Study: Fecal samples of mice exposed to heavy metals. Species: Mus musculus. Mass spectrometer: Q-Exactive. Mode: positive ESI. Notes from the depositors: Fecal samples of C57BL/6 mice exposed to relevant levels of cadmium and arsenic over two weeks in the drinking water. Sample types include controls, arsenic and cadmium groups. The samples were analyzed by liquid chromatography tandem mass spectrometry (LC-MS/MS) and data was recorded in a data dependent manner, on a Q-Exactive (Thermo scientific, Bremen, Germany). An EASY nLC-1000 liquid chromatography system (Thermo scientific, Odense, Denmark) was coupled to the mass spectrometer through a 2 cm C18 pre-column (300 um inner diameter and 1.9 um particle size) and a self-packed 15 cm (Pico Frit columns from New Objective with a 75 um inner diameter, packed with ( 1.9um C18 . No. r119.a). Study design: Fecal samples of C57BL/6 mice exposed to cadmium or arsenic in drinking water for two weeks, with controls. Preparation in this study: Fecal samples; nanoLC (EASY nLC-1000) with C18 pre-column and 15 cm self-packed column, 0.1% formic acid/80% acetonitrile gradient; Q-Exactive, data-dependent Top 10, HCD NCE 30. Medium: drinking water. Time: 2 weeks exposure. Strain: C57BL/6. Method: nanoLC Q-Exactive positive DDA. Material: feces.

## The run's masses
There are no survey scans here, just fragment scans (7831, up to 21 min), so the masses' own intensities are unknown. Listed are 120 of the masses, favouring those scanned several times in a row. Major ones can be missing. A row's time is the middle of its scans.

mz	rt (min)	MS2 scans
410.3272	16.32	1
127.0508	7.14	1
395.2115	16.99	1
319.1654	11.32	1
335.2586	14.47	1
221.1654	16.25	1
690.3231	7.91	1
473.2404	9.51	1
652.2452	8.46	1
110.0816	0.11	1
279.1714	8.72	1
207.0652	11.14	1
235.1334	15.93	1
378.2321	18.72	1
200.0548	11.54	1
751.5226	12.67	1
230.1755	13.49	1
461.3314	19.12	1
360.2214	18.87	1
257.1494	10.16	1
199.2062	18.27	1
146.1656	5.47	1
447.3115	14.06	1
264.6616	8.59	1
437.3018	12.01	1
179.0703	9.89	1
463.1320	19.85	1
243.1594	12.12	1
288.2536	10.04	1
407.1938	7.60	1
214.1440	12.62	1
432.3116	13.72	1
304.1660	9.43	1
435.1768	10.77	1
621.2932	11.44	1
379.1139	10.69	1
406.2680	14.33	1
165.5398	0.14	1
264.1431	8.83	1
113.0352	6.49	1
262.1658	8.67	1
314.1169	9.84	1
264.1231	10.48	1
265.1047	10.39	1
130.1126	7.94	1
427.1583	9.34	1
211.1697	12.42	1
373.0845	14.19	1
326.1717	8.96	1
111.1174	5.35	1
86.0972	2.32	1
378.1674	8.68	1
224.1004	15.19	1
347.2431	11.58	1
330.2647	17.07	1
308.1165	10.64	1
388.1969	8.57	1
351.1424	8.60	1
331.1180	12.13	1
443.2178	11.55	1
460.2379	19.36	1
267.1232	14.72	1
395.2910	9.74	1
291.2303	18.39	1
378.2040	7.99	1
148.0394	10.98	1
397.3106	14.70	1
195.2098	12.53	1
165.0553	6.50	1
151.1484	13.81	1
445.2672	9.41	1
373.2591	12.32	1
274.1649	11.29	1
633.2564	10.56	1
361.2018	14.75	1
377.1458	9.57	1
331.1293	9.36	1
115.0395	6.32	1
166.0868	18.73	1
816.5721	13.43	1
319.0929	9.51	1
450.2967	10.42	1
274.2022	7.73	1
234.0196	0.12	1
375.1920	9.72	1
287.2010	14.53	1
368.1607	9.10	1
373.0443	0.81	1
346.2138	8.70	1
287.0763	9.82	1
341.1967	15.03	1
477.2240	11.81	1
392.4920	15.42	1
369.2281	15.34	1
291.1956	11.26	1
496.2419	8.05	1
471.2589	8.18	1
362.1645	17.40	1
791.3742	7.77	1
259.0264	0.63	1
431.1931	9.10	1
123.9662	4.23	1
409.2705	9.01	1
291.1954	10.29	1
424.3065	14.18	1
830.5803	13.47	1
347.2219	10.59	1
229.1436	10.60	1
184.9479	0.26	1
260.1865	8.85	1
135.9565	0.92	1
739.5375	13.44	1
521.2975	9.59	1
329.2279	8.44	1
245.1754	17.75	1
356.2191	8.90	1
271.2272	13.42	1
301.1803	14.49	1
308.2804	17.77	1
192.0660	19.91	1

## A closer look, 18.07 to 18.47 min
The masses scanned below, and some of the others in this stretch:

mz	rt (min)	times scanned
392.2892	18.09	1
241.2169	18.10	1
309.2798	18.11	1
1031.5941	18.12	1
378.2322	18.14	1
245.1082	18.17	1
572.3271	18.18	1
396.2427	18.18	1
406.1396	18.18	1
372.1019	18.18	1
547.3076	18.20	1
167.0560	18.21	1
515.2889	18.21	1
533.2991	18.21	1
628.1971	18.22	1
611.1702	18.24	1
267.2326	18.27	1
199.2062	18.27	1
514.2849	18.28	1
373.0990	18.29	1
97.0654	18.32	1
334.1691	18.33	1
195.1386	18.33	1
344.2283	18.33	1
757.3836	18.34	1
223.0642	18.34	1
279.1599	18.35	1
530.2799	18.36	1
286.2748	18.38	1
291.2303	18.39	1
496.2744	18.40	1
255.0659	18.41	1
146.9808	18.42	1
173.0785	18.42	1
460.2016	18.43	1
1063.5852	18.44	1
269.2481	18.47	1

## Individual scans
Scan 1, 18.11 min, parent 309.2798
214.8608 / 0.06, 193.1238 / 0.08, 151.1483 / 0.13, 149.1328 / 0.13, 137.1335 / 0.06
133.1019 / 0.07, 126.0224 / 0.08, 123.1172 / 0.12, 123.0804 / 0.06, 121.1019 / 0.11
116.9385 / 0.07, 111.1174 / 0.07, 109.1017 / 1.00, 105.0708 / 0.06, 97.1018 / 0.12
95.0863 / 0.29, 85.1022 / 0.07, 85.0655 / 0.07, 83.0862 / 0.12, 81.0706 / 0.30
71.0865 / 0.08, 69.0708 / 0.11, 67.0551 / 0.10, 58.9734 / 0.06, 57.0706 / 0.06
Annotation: Composition C20H37O2+; not identified further. Confidence 1.00. Likely class: Fatty Acyls.

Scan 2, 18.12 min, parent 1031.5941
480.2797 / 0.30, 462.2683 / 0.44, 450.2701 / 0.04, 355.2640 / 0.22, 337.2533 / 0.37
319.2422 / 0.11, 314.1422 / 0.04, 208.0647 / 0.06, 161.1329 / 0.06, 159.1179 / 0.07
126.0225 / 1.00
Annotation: Assigned ions: 355.2640 C24H35O2+, 208.0647 C7H14NO4S+, 161.1329 C12H17+, 159.1179 C12H15+, 126.0225 C2H8NO3S+. Composition C52H91N2O14S2+; not identified further. Confidence 1.00. Likely class: Steroids and steroid derivatives.

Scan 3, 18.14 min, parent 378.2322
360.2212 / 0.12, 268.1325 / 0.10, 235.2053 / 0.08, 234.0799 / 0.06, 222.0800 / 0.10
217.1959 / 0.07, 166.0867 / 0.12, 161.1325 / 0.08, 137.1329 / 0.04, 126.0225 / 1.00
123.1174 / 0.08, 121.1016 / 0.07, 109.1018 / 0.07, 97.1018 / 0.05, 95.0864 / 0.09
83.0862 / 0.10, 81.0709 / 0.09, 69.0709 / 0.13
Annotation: Peaks explained: 126.0225 C2H8NO3S+, 123.1174 C9H15+, 95.0864 C7H11+, 83.0862 C6H11+, 81.0709 C6H9+, 69.0709 C5H9+. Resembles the [M+H]+ spectrum of FA 15:1 amide of taurine (m/z 348.2203); the precursor differs by +CH2O. Formula C18H35NO5S, [M+H]+. The scaffold is a hypothesis.

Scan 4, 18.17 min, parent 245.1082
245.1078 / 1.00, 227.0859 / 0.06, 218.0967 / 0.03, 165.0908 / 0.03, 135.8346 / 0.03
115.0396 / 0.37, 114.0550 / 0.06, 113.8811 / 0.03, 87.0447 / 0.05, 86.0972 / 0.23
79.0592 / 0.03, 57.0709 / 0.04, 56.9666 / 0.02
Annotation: Low-mass fragments fit 114.0550 C5H8NO2+, 86.0972 C5H12N+.

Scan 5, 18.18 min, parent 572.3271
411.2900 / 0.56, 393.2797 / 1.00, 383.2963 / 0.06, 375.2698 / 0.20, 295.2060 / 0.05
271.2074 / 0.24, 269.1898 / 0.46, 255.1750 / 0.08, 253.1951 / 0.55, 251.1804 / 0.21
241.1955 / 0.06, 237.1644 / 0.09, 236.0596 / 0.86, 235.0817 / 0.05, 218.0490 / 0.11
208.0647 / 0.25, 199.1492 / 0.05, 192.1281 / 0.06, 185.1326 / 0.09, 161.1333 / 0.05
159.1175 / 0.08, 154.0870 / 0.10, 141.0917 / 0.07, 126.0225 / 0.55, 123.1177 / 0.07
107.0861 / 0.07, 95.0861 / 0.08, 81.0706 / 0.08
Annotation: Likely formula C29H49NO8S ([M+H]+, ion C29H50NO8S+). Confidence 0.87. Likely class: Steroids and steroid derivatives.

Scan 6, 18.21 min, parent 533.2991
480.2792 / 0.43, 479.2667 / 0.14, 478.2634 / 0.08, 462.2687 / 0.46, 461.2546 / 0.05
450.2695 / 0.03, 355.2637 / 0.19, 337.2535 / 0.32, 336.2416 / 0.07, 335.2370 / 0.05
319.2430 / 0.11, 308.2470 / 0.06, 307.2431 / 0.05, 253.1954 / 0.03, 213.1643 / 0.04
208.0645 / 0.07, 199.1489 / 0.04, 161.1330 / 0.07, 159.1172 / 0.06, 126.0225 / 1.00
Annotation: Likely formula C26H45NO8S ([M+H]+, ion C26H46NO8S+). Confidence 0.90. Likely class: Steroids and steroid derivatives. The selected precursor is its M+1 isotope peak.

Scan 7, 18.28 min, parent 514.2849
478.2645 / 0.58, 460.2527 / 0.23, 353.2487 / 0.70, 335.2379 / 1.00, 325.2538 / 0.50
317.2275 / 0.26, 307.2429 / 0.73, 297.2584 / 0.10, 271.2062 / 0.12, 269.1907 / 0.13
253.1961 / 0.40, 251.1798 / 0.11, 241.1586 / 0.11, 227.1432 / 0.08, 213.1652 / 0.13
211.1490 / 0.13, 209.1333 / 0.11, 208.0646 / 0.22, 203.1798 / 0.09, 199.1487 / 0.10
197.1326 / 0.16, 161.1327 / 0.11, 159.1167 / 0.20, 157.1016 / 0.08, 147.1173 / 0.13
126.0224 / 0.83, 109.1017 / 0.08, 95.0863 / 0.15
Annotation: Likely formula C26H43NO7S ([M+H]+, ion C26H44NO7S+). Confidence 0.97.
Structure candidates for C26H43NO7S [M+H]+, most likely first:
- CC(=CCC(=O)NCCS(=O)(=O)O)C1CCC2C3C(O)C(O)C4CC(O)CCC4(C)C3CCC12C (in silico) 0.17
- CC(=CCC(=O)NCCS(=O)(=O)O)C1CCC2C3C(O)CC4CC(O)CCC4(C)C3CC(O)C12C (in silico) 0.04
- other 0.79

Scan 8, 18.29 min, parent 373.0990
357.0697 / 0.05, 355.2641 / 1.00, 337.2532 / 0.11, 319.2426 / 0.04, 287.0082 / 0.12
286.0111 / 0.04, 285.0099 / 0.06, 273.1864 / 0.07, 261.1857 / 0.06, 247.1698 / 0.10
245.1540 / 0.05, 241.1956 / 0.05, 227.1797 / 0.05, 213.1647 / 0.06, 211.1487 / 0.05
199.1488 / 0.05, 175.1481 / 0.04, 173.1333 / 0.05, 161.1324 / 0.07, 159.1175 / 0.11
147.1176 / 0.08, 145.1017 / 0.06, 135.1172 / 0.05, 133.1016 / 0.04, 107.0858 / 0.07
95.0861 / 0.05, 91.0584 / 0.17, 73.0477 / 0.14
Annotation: Low-mass fragments fit 161.1324 C12H17+, 159.1175 C12H15+, 147.1176 C11H15+, 145.1017 C11H13+, 107.0858 C8H11+.

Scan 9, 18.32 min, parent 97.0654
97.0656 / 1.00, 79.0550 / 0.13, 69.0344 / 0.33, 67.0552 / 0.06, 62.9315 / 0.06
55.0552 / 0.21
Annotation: Losses from the precursor: H2O to 79.0550, C2H4 to 69.0344, CH2O to 67.0552, C2H2O to 55.0552. Tentative composition C6H9O+. Confidence 0.83.
Structure candidates for C6H8O [M+H]+, most likely first:
- 3-methyl-2-methylidenecyclobutan-1-one, C=C1C(=O)CC1C 0.08
- 2-ethenyl-3-ethyloxirene, C=CC1=C(CC)O1 0.07
- 1,3-dimethylbicyclo[1.1.0]butan-2-one, CC12CC1(C)C2=O 0.05
- other 0.80

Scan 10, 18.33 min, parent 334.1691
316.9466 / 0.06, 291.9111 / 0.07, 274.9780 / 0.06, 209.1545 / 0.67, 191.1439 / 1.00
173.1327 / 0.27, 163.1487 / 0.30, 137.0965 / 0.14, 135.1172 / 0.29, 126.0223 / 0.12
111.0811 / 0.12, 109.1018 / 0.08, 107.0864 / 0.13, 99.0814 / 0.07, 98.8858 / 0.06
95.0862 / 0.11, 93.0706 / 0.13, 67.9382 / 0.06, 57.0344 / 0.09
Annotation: Fragment formulas: 209.1545 C13H21O2+, 191.1439 C13H19O+. Likely formula C15H27NO5S ([M+H]+, ion C15H28NO5S+). Confidence 0.74.

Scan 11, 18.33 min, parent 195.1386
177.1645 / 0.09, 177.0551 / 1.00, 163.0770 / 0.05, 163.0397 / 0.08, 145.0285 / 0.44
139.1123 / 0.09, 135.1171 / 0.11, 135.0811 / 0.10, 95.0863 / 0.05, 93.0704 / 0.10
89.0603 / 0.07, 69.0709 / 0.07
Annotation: Losses from the precursor: C2H4O2 to 135.1171. Likely formula C12H18O2 ([M+H]+, ion C12H19O2+). Much of the strong signal is not assigned to this ion.

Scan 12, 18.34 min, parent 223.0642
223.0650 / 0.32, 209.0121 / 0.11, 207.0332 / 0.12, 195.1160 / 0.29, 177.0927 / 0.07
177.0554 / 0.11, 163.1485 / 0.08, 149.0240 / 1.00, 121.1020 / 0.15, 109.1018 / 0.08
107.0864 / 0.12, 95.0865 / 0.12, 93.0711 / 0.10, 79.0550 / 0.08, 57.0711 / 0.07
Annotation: Low-mass fragments fit 107.0864 C8H11+, 95.0865 C7H11+, 93.0711 C7H9+, 79.0550 C6H7+.

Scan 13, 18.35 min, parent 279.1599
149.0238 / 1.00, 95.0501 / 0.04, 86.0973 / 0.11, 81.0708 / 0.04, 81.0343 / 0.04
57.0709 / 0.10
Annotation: Low-mass fragments fit 86.0973 C5H12N+, 57.0709 C4H9+.

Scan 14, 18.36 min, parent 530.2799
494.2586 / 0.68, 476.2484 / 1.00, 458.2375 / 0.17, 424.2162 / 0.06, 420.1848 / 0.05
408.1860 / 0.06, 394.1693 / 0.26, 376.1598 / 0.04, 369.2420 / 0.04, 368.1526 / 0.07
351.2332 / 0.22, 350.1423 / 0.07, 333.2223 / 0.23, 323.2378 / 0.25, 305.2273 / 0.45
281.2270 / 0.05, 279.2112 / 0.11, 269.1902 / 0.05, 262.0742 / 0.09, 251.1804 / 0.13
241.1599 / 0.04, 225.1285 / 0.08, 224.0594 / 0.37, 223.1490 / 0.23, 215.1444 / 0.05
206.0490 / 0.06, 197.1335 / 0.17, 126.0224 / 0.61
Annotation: Losses from the precursor: 2 H2O to 494.2586, 3 H2O to 476.2484. Likely formula C26H43NO8S ([M+H]+, ion C26H44NO8S+). Confidence 0.73.
Structure candidates for C26H43NO8S [M+H]+, most likely first:
- CC(C=CC(=O)NCCS(=O)(=O)O)C1CCC2C3C(O)C(O)C4CC(O)CCC4(C)C3CC(O)C12C 0.21
- CC(CC(O)C(=O)NCCS(=O)(=O)O)C1C=CC2C3C(O)CC4CC(O)CCC4(C)C3CC(O)C12C (in silico) 0.08
- other 0.71

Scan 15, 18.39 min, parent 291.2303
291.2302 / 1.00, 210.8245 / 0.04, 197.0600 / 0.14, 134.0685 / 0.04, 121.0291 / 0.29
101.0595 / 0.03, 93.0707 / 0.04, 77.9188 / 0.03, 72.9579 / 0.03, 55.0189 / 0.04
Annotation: Composition C17H32NaO2+; not identified further. Another ion of the same compound would help confirm this.

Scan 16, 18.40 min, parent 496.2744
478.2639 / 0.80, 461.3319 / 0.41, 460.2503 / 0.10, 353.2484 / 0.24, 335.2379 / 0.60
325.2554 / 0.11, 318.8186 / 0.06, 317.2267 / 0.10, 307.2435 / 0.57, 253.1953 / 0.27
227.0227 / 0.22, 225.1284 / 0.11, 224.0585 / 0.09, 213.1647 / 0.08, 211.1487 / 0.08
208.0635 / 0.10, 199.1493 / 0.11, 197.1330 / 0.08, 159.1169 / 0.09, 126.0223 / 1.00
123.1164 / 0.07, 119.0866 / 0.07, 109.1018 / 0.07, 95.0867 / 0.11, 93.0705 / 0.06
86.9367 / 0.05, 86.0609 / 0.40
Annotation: Assigned product ions: 478.2639 C26H40NO5S+, 126.0223 C2H8NO3S+. Composition C26H42NO6S+; not identified further. Confidence 0.99. Likely class: Steroids and steroid derivatives.

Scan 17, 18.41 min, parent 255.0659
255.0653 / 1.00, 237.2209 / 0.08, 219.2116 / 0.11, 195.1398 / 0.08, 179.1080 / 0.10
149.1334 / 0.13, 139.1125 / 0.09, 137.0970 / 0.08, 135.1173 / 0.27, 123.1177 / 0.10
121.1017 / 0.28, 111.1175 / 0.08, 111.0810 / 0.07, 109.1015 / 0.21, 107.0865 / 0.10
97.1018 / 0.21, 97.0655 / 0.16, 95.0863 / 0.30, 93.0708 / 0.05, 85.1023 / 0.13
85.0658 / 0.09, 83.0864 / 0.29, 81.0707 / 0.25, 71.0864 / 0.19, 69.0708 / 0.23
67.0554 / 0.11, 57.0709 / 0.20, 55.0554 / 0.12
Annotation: Low-mass fragments fit 97.0655 C6H9O+, 85.1023 C6H13+, 71.0864 C5H11+, 69.0708 C5H9+, 57.0709 C4H9+.

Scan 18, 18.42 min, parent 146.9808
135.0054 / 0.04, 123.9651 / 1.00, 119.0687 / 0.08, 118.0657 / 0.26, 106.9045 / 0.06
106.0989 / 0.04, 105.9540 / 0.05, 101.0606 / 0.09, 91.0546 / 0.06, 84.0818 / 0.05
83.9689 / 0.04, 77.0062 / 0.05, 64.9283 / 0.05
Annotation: Likely inorganic or metal-containing ion. Confidence 0.80.

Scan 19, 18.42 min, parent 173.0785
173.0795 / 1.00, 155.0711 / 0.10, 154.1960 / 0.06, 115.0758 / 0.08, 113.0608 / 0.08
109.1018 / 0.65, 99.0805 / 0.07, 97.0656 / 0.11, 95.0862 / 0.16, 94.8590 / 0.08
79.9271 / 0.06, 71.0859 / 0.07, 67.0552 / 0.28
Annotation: Assigned product ions: 115.0758 C6H11O2+, 97.0656 C6H9O+, 67.0552 C5H7+. Tentative composition C6H14NaO4+.

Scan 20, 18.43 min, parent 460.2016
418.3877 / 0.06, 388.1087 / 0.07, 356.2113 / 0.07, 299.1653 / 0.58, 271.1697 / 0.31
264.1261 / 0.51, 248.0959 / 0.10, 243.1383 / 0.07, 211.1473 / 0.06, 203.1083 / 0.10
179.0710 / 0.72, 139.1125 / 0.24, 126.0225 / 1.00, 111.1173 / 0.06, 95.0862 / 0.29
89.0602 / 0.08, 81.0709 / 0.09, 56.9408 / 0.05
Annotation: Low-mass fragments fit 139.1125 C9H15O+, 111.1173 C8H15+, 95.0862 C7H11+, 89.0602 C4H9O2+, 81.0709 C6H9+.

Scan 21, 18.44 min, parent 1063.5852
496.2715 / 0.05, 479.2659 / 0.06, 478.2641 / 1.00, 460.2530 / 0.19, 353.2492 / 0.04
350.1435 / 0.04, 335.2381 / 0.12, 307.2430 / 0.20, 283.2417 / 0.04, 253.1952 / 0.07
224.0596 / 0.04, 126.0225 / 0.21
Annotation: Fragments: 253.1952 C19H25+, 224.0596 C7H14NO5S+, 126.0225 C2H8NO3S+. Tentative composition C52H91N2O16S2+. Confidence 0.66. Likely class: Steroids and steroid derivatives.

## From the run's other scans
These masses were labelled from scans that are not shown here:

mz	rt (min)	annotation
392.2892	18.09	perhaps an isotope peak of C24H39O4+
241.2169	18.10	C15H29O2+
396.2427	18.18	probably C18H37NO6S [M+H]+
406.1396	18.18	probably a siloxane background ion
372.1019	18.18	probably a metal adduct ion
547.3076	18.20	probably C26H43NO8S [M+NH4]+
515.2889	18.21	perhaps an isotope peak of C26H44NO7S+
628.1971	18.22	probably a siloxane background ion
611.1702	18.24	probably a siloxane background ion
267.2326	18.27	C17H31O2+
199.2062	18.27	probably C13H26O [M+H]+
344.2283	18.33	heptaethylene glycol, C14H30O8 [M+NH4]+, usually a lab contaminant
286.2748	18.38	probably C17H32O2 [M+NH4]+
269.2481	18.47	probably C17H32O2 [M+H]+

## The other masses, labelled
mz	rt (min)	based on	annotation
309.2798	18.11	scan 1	C20H37O2+
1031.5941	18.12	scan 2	C52H91N2O14S2+
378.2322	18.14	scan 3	probably C18H35NO5S [M+H]+
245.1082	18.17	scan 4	unknown
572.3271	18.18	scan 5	probably C29H49NO8S [M+H]+
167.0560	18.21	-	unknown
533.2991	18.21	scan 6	perhaps an isotope peak of C26H46NO8S+
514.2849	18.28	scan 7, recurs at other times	probably C26H43NO7S [M+H]+ (perhaps background, or a peak's tail)
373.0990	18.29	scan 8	unknown
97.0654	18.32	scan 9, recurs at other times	tentatively C6H9O+ (perhaps background, or a peak's tail)
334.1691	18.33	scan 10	probably C15H27NO5S [M+H]+
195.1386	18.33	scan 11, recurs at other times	probably C12H18O2 [M+H]+ (the spectrum may be mixed) (perhaps background, or a peak's tail)
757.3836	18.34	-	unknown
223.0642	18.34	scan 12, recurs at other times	unknown (perhaps background, or a peak's tail)
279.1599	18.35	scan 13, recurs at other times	unknown (perhaps background, or a peak's tail)
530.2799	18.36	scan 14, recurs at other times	probably C26H43NO8S [M+H]+ (perhaps background, or a peak's tail)
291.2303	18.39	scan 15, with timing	probably [M+Na]+ of the molecule that gives 269.2481 (C17H32O2)
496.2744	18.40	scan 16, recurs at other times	C26H42NO6S+ (perhaps background, or a peak's tail)
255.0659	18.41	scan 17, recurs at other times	unknown (perhaps background, or a peak's tail)
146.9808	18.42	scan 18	probably an inorganic or metal-containing ion
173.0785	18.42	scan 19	tentatively C6H14NaO4+
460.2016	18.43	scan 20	unknown
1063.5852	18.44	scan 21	tentatively C52H91N2O16S2+

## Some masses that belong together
- At 18.47 min, 2 masses probably come from one molecule, C17H32O2: 269.2481 [M+H]+ and 291.2303 [M+Na]+.